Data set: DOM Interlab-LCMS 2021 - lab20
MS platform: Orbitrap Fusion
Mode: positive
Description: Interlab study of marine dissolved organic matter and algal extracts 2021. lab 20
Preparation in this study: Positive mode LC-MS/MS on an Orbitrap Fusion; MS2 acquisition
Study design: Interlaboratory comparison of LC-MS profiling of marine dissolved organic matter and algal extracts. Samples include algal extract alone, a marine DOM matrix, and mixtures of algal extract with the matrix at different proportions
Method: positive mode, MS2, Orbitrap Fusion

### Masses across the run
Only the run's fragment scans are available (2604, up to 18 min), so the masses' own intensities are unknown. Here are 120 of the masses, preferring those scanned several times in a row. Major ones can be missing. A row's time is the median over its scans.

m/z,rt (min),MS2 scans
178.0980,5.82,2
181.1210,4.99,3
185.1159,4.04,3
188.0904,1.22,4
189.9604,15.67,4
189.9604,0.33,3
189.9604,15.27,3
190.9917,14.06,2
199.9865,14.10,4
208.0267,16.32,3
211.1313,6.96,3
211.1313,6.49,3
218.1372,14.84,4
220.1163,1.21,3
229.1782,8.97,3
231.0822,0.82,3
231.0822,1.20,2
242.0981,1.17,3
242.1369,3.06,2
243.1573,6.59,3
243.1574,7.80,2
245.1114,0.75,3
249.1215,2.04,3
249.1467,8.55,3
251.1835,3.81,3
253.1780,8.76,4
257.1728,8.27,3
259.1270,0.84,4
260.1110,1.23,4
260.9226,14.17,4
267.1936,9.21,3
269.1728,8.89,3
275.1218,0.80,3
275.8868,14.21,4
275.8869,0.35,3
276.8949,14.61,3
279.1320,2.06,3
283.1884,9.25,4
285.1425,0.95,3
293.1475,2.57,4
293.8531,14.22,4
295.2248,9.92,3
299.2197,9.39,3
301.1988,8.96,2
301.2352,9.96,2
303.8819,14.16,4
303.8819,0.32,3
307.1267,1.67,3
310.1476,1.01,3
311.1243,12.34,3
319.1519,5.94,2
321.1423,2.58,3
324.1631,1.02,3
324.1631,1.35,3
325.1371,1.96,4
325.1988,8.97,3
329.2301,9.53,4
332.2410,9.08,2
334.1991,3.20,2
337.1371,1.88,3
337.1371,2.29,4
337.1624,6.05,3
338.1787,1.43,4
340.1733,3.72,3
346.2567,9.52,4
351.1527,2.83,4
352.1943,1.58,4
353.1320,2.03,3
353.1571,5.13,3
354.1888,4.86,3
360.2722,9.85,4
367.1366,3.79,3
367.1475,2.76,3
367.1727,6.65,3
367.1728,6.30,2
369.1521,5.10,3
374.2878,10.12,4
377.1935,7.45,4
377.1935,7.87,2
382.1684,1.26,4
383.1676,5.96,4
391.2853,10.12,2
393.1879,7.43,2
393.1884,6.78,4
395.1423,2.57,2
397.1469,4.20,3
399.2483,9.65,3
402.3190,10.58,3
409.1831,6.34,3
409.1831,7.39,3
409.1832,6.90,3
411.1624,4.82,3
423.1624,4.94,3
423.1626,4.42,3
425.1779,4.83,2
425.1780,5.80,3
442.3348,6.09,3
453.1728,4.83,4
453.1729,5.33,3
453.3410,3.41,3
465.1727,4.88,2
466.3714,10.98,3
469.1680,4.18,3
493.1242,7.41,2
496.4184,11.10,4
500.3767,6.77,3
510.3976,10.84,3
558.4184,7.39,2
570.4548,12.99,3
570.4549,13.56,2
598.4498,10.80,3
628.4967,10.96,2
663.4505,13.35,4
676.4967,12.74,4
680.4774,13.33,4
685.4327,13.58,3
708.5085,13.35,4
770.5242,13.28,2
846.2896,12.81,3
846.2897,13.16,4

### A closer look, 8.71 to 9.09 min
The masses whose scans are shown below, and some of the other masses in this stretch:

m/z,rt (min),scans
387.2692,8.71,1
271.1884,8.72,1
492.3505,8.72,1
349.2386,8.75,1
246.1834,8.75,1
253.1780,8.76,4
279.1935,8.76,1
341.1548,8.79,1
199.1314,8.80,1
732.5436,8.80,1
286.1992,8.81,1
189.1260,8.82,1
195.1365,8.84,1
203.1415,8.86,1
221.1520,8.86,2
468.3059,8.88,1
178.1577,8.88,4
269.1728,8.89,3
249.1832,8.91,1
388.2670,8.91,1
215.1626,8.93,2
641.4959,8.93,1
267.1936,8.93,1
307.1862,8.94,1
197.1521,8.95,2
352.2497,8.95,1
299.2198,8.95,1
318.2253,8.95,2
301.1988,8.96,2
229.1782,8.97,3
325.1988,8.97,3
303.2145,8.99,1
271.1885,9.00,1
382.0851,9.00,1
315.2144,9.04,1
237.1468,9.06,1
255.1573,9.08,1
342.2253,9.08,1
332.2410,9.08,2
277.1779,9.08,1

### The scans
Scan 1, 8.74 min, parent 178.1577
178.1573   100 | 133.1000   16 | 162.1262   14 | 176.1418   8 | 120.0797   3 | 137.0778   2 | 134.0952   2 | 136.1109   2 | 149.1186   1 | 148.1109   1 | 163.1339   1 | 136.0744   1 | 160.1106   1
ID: Ion C12H20N+, likely [M+H]+ of C12H19N; structure open. Estimated probability 0.98. Class: Benzene and substituted derivatives.
Chance of each structure for C12H19N [M+H]+:
31% 2,6-Diisopropylaniline, CC(C)c1cccc(C(C)C)c1N
69% something else
Assigned peaks:
m/z 120.0797 C8H10N+ (loss of C4H10)
m/z 133.1000 C10H13+ (loss of C2H7N)
m/z 134.0952 C9H12N+ (loss of C3H8)
m/z 136.1109 C9H14N+ (loss of C3H6)
m/z 148.1109 C10H14N+ (loss of C2H6)
m/z 162.1262 C11H16N+ (loss of CH4)
m/z 178.1573 C12H20N+ (precursor)

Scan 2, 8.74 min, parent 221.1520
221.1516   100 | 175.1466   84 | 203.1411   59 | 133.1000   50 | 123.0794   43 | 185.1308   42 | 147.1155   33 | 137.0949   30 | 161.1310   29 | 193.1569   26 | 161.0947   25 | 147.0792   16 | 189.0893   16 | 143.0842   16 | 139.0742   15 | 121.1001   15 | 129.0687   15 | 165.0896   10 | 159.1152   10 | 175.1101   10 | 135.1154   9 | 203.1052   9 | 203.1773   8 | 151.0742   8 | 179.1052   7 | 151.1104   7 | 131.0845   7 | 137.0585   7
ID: Composition C14H21O2+; not identified further. Estimated probability 1.00.
Assigned peaks:
m/z 121.1001 C9H13+
m/z 123.0794 C8H11O+ (loss of C6H10O)
m/z 131.0845 C10H11+ (loss of C4H10O2)
m/z 133.1000 C10H13+ (loss of C4H8O2)
m/z 135.1154 C10H15+ (loss of C4H6O2)
m/z 137.0585 C8H9O2+ (loss of C6H12)
m/z 137.0949 C9H13O+ (loss of C5H8O)
m/z 139.0742 C8H11O2+ (loss of C6H10)
m/z 143.0842 C11H11+
m/z 147.0792 C10H11O+ (loss of C4H10O)
m/z 147.1155 C11H15+ (loss of C3H6O2)
m/z 151.0742 C9H11O2+ (loss of C5H10)
m/z 151.1104 C10H15O+ (loss of C4H6O)
m/z 159.1152 C12H15+ (loss of C2H6O2)
m/z 161.0947 C11H13O+ (loss of C3H8O)
m/z 161.1310 C12H17+ (loss of C2H4O2)
m/z 165.0896 C10H13O2+ (loss of C4H8)
m/z 175.1101 C12H15O+ (loss of C2H6O)
m/z 175.1466 C13H19+ (loss of CH2O2)
m/z 179.1052 C11H15O2+ (loss of C3H6)
m/z 185.1308 C14H17+ (loss of 2 H2O)
m/z 193.1569 C13H21O+ (loss of CO)
m/z 203.1411 C14H19O+ (loss of H2O)
m/z 221.1516 C14H21O2+ (precursor)

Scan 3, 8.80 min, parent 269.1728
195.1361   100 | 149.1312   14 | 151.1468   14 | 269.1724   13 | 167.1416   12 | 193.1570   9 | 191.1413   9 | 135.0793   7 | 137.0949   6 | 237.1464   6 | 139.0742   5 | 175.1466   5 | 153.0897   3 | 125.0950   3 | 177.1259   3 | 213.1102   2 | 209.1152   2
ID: Composition C15H25O4+; not identified further. Possibly formed in the source. Estimated probability 1.00.
Assigned peaks:
m/z 135.0793 C9H11O+
m/z 137.0949 C9H13O+
m/z 139.0742 C8H11O2+
m/z 149.1312 C11H17+
m/z 151.1468 C11H19+
m/z 167.1416 C11H19O+
m/z 175.1466 C13H19+ (loss of C2H6O4)
m/z 191.1413 C13H19O+ (loss of C2H6O3)
m/z 193.1570 C13H21O+ (loss of C2H4O3)
m/z 195.1361 C12H19O2+ (loss of C3H6O2)
m/z 237.1464 C14H21O3+ (loss of CH4O)
m/z 269.1724 C15H25O4+ (precursor)

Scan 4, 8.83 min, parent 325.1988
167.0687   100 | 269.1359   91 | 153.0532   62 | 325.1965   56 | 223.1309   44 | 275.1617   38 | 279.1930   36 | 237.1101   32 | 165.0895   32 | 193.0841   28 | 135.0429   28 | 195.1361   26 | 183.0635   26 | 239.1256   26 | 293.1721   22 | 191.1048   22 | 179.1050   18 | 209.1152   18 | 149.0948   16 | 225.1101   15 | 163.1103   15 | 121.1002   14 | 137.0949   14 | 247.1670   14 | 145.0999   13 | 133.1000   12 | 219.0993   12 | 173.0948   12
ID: Composition C18H29O5+; not identified further. Estimated probability 0.99.
Assigned peaks:
m/z 121.1002 C9H13+
m/z 133.1000 C10H13+
m/z 135.0429 C8H7O2+
m/z 137.0949 C9H13O+
m/z 145.0999 C11H13+
m/z 149.0948 C10H13O+
m/z 153.0532 C8H9O3+
m/z 163.1103 C11H15O+
m/z 165.0895 C10H13O2+
m/z 167.0687 C9H11O3+
m/z 173.0948 C12H13O+
m/z 179.1050 C11H15O2+
m/z 183.0635 C9H11O4+
m/z 191.1048 C12H15O2+
m/z 193.0841 C11H13O3+
m/z 195.1361 C12H19O2+
m/z 209.1152 C12H17O3+
m/z 223.1309 C13H19O3+
m/z 225.1101 C12H17O4+
m/z 237.1101 C13H17O4+ (loss of C5H12O)
m/z 239.1256 C13H19O4+ (loss of C5H10O)
m/z 247.1670 C16H23O2+ (loss of C2H6O3)
m/z 269.1359 C14H21O5+ (loss of C4H8)
m/z 275.1617 C17H23O3+
m/z 279.1930 C17H27O3+ (loss of CH2O2)
m/z 293.1721 C17H25O4+ (loss of CH4O)
m/z 325.1965 C18H29O5+ (precursor)

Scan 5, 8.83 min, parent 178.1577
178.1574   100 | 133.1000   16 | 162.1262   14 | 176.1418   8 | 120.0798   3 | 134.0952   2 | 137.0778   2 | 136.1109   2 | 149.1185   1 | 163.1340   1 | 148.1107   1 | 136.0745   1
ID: Ion C12H20N+, likely [M+H]+ of C12H19N; structure open. Estimated probability 0.98. Class: Benzene and substituted derivatives.
Chance of each structure for C12H19N [M+H]+:
31% 2,6-Diisopropylaniline, CC(C)c1cccc(C(C)C)c1N
69% something else
Assigned peaks:
m/z 120.0798 C8H10N+ (loss of C4H10)
m/z 133.1000 C10H13+ (loss of C2H7N)
m/z 134.0952 C9H12N+ (loss of C3H8)
m/z 136.1109 C9H14N+ (loss of C3H6)
m/z 148.1107 C10H14N+ (loss of C2H6)
m/z 162.1262 C11H16N+ (loss of CH4)
m/z 178.1574 C12H20N+ (precursor)

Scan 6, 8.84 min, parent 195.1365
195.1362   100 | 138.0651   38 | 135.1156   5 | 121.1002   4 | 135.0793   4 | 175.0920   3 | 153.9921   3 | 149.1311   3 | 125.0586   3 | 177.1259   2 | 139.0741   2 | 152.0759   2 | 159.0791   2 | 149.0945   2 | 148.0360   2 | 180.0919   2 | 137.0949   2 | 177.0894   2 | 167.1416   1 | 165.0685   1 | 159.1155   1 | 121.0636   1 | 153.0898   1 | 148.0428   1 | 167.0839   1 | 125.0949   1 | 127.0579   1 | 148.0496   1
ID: Ion C12H19O2+, likely [M+H]+ of C12H18O2; structure open.

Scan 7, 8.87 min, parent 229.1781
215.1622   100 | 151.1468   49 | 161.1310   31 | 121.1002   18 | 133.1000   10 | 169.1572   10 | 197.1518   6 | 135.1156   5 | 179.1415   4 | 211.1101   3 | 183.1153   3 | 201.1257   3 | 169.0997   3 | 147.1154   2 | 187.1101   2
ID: Ion C13H25O3+, likely [M+H]+ of C13H24O3; structure open. Estimated probability 0.96.
Assigned peaks:
m/z 121.1002 C9H13+
m/z 133.1000 C10H13+
m/z 135.1156 C10H15+
m/z 151.1468 C11H19+ (loss of C2H6O3)
m/z 161.1310 C12H17+
m/z 169.1572 C11H21O+ (loss of C2H4O2)
m/z 179.1415 C12H19O+
m/z 197.1518 C12H21O2+ (loss of CH4O)
m/z 215.1622 C12H23O3+ (loss of CH2)

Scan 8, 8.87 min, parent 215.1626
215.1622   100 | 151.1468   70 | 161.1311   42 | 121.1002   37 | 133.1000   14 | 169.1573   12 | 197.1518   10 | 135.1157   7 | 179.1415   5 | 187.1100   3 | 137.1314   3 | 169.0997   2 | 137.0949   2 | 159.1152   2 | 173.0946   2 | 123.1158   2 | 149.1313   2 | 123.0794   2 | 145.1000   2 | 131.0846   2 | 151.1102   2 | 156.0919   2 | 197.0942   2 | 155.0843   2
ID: Composition C12H23O3+; not identified further. Estimated probability 1.00.
Assigned peaks:
m/z 121.1002 C9H13+
m/z 133.1000 C10H13+
m/z 135.1157 C10H15+
m/z 137.1314 C10H17+ (loss of C2H6O3)
m/z 151.1468 C11H19+ (loss of CH2O2 + H2O)
m/z 161.1311 C12H17+ (loss of 3 H2O)
m/z 169.1573 C11H21O+ (loss of CH2O2)
m/z 179.1415 C12H19O+ (loss of 2 H2O)
m/z 197.1518 C12H21O2+ (loss of H2O)
m/z 215.1622 C12H23O3+ (precursor)

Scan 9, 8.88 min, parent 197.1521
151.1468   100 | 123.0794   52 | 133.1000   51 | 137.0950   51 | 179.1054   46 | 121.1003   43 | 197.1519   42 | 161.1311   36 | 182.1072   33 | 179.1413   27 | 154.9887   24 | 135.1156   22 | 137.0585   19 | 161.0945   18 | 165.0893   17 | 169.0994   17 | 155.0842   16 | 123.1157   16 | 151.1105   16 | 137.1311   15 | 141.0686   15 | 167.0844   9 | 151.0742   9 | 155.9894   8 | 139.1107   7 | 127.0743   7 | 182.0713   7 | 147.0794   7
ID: Composition C12H21O2+; not identified further. Estimated probability 1.00.
Assigned peaks:
m/z 121.1003 C9H13+ (loss of C3H8O2)
m/z 123.0794 C8H11O+ (loss of C4H10O)
m/z 123.1157 C9H15+ (loss of C3H6O2)
m/z 127.0743 C7H11O2+ (loss of C5H10)
m/z 133.1000 C10H13+
m/z 135.1156 C10H15+ (loss of C2H6O2)
m/z 137.0950 C9H13O+ (loss of C3H8O)
m/z 137.1311 C10H17+ (loss of C2H4O2)
m/z 139.1107 C9H15O+ (loss of C3H6O)
m/z 151.1105 C10H15O+ (loss of C2H6O)
m/z 151.1468 C11H19+ (loss of CH2O2)
m/z 161.1311 C12H17+ (loss of 2 H2O)
m/z 179.1413 C12H19O+ (loss of H2O)
m/z 197.1519 C12H21O2+ (precursor)

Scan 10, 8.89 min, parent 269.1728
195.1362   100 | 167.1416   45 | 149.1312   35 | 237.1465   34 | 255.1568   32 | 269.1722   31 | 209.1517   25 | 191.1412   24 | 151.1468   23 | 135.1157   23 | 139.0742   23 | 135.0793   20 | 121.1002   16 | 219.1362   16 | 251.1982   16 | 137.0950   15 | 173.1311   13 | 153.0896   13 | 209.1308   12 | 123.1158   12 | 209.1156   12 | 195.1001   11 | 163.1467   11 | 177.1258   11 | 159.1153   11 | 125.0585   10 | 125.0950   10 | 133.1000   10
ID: Composition C15H25O4+; not identified further. Possibly formed in the source. Estimated probability 1.00.
Assigned peaks:
m/z 121.1002 C9H13+
m/z 123.1158 C9H15+
m/z 125.0585 C7H9O2+
m/z 125.0950 C8H13O+
m/z 133.1000 C10H13+
m/z 135.0793 C9H11O+
m/z 135.1157 C10H15+
m/z 137.0950 C9H13O+
m/z 139.0742 C8H11O2+
m/z 149.1312 C11H17+
m/z 151.1468 C11H19+
m/z 153.0896 C9H13O2+
m/z 159.1153 C12H15+
m/z 163.1467 C12H19+
m/z 167.1416 C11H19O+
m/z 173.1311 C13H17+
m/z 177.1258 C12H17O+ (loss of C3H8O3)
m/z 191.1412 C13H19O+ (loss of C2H6O3)
m/z 195.1001 C11H15O3+ (loss of C4H10O)
m/z 195.1362 C12H19O2+ (loss of C3H6O2)
m/z 209.1156 C12H17O3+ (loss of C3H8O)
m/z 209.1517 C13H21O2+ (loss of C2H4O2)
m/z 219.1362 C14H19O2+
m/z 237.1465 C14H21O3+ (loss of CH4O)
m/z 255.1568 C14H23O4+ (loss of CH2)
m/z 269.1722 C15H25O4+ (precursor)

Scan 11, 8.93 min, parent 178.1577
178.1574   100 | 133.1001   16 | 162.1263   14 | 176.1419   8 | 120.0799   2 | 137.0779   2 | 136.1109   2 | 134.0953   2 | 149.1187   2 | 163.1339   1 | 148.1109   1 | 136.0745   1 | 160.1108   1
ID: Ion C12H20N+, likely [M+H]+ of C12H19N; structure open. Estimated probability 0.98. Class: Benzene and substituted derivatives.
Chance of each structure for C12H19N [M+H]+:
31% 2,6-Diisopropylaniline, CC(C)c1cccc(C(C)C)c1N
69% something else
Assigned peaks:
m/z 120.0799 C8H10N+ (loss of C4H10)
m/z 133.1001 C10H13+ (loss of C2H7N)
m/z 134.0953 C9H12N+ (loss of C3H8)
m/z 136.1109 C9H14N+ (loss of C3H6)
m/z 148.1109 C10H14N+ (loss of C2H6)
m/z 149.1187 C10H15N+•
m/z 162.1263 C11H16N+ (loss of CH4)
m/z 178.1574 C12H20N+ (precursor)

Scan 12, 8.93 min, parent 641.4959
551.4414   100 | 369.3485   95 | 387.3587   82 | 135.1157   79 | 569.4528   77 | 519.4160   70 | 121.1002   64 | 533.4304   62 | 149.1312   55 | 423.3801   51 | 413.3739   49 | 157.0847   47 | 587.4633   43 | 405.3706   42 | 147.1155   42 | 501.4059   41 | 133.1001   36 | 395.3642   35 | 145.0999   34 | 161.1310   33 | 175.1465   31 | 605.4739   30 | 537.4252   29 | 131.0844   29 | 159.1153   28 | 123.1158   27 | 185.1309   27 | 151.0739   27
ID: Neutral losses: 2 H2O to 605.4739, 3 H2O to 587.4633. Candidate ion formulas, none certain: C38H65N4O4+, score 0.72. If right, neutral C38H64N4O4, [M+H]+. If C38H65N4O4+: fragment formulas: 605.4739 C38H61N4O2+, 587.4633 C38H59N4O+, 537.4252 C36H57O3+, 519.4160 C36H55O2+, 501.4059 C36H53O+, 423.3801 C27H51O3+, 413.3739 C29H49O+, 395.3642 C29H47+, 387.3587 C27H47O+, 369.3485 C27H45+, 185.1309 C14H17+, 175.1465 C13H19+, 161.1310 C12H17+, 159.1153 C12H15+, 157.0847 C8H13O3+, 151.0739 C9H11O2+, 149.1312 C11H17+, 147.1155 C11H15+, 145.0999 C11H13+, 135.1157 C10H15+, 133.1001 C10H13+, 131.0844 C10H11+, 123.1158 C9H15+, 121.1002 C9H13+. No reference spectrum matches.

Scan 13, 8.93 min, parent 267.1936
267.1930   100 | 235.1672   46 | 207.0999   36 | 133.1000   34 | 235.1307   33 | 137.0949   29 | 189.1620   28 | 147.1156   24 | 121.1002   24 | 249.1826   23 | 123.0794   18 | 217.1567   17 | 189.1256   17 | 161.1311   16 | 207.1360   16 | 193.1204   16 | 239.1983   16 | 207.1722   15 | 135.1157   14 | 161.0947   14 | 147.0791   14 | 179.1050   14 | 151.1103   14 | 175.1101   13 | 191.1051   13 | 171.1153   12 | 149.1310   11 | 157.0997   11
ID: Composition C16H27O3+; not identified further. Estimated probability 1.00.
Assigned peaks:
m/z 121.1002 C9H13+
m/z 123.0794 C8H11O+
m/z 133.1000 C10H13+
m/z 135.1157 C10H15+
m/z 137.0949 C9H13O+
m/z 147.1156 C11H15+
m/z 149.1310 C11H17+
m/z 151.1103 C10H15O+
m/z 161.1311 C12H17+
m/z 171.1153 C13H15+
m/z 179.1050 C11H15O2+ (loss of C5H12O)
m/z 189.1256 C13H17O+
m/z 189.1620 C14H21+ (loss of C2H6O3)
m/z 193.1204 C12H17O2+ (loss of C4H10O)
m/z 207.1360 C13H19O2+ (loss of C3H8O)
m/z 207.1722 C14H23O+ (loss of C2H4O2)
m/z 217.1567 C15H21O+
m/z 235.1672 C15H23O2+ (loss of CH4O)
m/z 239.1983 C15H27O2+ (loss of CO)
m/z 249.1826 C16H25O2+ (loss of H2O)
m/z 267.1930 C16H27O3+ (precursor)

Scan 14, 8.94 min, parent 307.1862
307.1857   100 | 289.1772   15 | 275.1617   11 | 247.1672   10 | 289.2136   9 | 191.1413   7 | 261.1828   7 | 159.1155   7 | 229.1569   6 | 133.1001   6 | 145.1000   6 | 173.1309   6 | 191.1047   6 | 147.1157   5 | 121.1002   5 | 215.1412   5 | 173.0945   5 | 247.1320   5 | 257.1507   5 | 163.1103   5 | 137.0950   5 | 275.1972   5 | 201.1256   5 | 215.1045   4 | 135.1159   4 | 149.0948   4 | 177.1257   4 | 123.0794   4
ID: Low-mass fragments fit 137.0950 C9H13O+, 135.1159 C10H15+, 123.0794 C8H11O+, 121.1002 C9H13+. No formula scored well. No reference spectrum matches.

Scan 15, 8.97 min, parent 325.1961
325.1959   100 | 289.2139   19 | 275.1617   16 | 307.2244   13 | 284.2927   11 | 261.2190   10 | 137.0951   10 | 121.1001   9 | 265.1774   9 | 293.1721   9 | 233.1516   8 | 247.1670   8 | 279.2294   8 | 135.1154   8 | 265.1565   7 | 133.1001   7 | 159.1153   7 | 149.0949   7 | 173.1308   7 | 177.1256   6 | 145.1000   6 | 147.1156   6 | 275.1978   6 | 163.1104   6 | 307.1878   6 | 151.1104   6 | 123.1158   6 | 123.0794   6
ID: Tentative composition C16H30NaO5+. Another ion of the same compound would help confirm this. Estimated probability 0.73.
Assigned peaks:
m/z 121.1001 C9H13+
m/z 123.0794 C8H11O+
m/z 123.1158 C9H15+
m/z 133.1001 C10H13+
m/z 135.1154 C10H15+
m/z 137.0951 C9H13O+
m/z 145.1000 C11H13+
m/z 147.1156 C11H15+
m/z 149.0949 C10H13O+
m/z 151.1104 C10H15O+
m/z 159.1153 C12H15+
m/z 163.1104 C11H15O+
m/z 173.1308 C13H17+
m/z 177.1256 C12H17O+
m/z 233.1516 C15H21O2+
m/z 247.1670 C16H23O2+
m/z 265.1774 C16H25O3+
m/z 325.1959 C16H30NaO5+ (precursor)

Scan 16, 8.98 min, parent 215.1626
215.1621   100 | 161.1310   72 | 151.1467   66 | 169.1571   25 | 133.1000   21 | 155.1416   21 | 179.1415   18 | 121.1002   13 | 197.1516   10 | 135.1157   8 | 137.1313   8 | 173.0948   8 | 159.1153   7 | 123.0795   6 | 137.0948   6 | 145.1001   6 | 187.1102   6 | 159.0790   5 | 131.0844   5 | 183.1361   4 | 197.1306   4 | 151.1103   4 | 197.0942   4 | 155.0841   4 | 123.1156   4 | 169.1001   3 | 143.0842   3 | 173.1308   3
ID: Composition C12H23O3+; not identified further. Estimated probability 1.00.
Assigned peaks:
m/z 121.1002 C9H13+
m/z 123.1156 C9H15+ (loss of C3H8O3)
m/z 131.0844 C10H11+
m/z 133.1000 C10H13+
m/z 135.1157 C10H15+
m/z 137.0948 C9H13O+
m/z 137.1313 C10H17+ (loss of C2H6O3)
m/z 145.1001 C11H13+
m/z 151.1103 C10H15O+
m/z 151.1467 C11H19+ (loss of CH2O2 + H2O)
m/z 155.1416 C10H19O+ (loss of C2H4O2)
m/z 161.1310 C12H17+ (loss of 3 H2O)
m/z 169.1571 C11H21O+ (loss of CH2O2)
m/z 179.1415 C12H19O+ (loss of 2 H2O)
m/z 183.1361 C11H19O2+ (loss of CH4O)
m/z 197.1516 C12H21O2+ (loss of H2O)
m/z 215.1621 C12H23O3+ (precursor)

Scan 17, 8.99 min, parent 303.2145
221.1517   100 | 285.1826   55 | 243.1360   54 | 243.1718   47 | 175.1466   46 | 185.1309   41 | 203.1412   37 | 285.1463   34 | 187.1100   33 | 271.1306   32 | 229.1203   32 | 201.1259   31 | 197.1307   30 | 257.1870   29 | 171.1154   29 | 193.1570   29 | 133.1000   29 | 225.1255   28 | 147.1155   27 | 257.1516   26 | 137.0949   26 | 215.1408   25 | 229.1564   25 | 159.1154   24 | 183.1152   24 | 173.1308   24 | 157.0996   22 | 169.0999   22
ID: Tentative composition C16H31O5+. Estimated probability 0.74.
Chance of each structure for C16H30O5 [M+H]+:
11% Plakortether F, CCC(CC1(C)CC(CC)C(OC)O1)C(O)CC(=O)OC
10% dimethyl 3-hydroxytetradecanedioate, COC(=O)CCCCCCCCCCC(O)CC(=O)OC
79% something else
Assigned peaks:
m/z 133.1000 C10H13+
m/z 137.0949 C9H13O+
m/z 147.1155 C11H15+
m/z 157.0996 C12H13+
m/z 159.1154 C12H15+
m/z 171.1154 C13H15+
m/z 173.1308 C13H17+
m/z 175.1466 C13H19+
m/z 185.1309 C14H17+
m/z 187.1100 C13H15O+
m/z 193.1570 C13H21O+
m/z 201.1259 C14H17O+
m/z 203.1412 C14H19O+
m/z 215.1408 C15H19O+
m/z 221.1517 C14H21O2+

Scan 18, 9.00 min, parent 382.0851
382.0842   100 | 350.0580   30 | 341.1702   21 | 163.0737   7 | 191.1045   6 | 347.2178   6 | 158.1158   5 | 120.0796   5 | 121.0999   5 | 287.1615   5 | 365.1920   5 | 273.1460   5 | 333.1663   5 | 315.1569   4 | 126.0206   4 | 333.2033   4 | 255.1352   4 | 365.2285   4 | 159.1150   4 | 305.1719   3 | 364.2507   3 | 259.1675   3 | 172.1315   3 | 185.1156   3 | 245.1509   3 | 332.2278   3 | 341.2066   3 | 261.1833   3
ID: Neutral losses: CH4O to 350.0580. Low-mass fragments fit 172.1315 C9H18NO2+, 159.1150 C12H15+, 158.1158 C8H16NO2+, 121.0999 C9H13+, 120.0796 C8H10N+. Often a marker: 120.0796 (phenylalanine immonium); isomers are possible. No formula scored well. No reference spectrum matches.

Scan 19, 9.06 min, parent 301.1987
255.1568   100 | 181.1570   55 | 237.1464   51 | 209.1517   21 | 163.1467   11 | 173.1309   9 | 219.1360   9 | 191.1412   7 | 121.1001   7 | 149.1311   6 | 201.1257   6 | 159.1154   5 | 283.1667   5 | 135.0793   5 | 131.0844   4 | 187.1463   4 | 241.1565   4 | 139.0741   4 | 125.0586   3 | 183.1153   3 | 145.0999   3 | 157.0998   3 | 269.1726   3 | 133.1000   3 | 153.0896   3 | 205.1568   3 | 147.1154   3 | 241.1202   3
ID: Ion C16H29O5+, likely [M+H]+ of C16H28O5; structure open. Estimated probability 0.84.
Assigned peaks:
m/z 121.1001 C9H13+
m/z 131.0844 C10H11+
m/z 135.0793 C9H11O+
m/z 149.1311 C11H17+
m/z 159.1154 C12H15+
m/z 163.1467 C12H19+
m/z 173.1309 C13H17+
m/z 181.1570 C12H21O+
m/z 187.1463 C14H19+
m/z 191.1412 C13H19O+
m/z 201.1257 C14H17O+
m/z 209.1517 C13H21O2+ (loss of C3H8O3)
m/z 219.1360 C14H19O2+
m/z 237.1464 C14H21O3+
m/z 255.1568 C14H23O4+ (loss of C2H6O)

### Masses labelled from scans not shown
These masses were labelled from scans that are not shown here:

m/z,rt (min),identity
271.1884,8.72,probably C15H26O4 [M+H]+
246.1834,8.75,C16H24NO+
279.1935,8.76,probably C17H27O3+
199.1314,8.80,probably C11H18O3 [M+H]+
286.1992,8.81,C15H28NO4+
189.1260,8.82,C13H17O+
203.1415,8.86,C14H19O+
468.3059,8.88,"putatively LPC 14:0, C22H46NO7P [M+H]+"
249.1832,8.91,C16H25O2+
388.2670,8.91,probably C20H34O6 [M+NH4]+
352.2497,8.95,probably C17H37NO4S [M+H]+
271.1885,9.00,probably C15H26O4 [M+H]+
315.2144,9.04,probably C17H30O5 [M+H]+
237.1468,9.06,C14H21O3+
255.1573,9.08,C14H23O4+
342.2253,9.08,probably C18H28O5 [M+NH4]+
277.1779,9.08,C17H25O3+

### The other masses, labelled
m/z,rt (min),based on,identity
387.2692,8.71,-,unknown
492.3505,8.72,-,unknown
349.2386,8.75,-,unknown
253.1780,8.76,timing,probably [M+H-H2O]+ of the molecule that gives 271.1884 (C15H26O4)
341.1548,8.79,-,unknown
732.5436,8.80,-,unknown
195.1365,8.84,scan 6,probably C12H18O2 [M+H]+
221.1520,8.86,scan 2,C14H21O2+
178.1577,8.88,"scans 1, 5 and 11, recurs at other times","probably C12H19N [M+H]+ (perhaps background, or a peak's tail)"
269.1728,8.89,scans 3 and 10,C15H25O4+
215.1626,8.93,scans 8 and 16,C12H23O3+
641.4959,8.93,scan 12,unknown
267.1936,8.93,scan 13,C16H27O3+
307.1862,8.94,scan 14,unknown
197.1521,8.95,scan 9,C12H21O2+
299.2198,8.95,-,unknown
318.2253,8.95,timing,probably [M+NH4]+ of the molecule that gives 301.1988 (C16H28O5)
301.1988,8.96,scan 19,probably C16H28O5 [M+H]+
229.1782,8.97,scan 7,probably C13H24O3 [M+H]+
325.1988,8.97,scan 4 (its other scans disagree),C18H29O5+
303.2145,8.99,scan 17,tentatively C16H31O5+
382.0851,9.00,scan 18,unknown
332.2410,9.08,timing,probably [M+NH4]+ of the molecule that gives 315.2144 (C17H30O5)

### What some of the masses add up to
- At 8.72 min, 2 masses probably come from one molecule, C15H26O4: 271.1884 [M+H]+ and 253.1780 [M+H-H2O]+.
- At 8.96 min, 2 masses probably come from one molecule, C16H28O5: 301.1988 [M+H]+ and 318.2253 [M+NH4]+.
- At 9.04 min, 2 masses probably come from one molecule, C17H30O5: 315.2144 [M+H]+ and 332.2410 [M+NH4]+.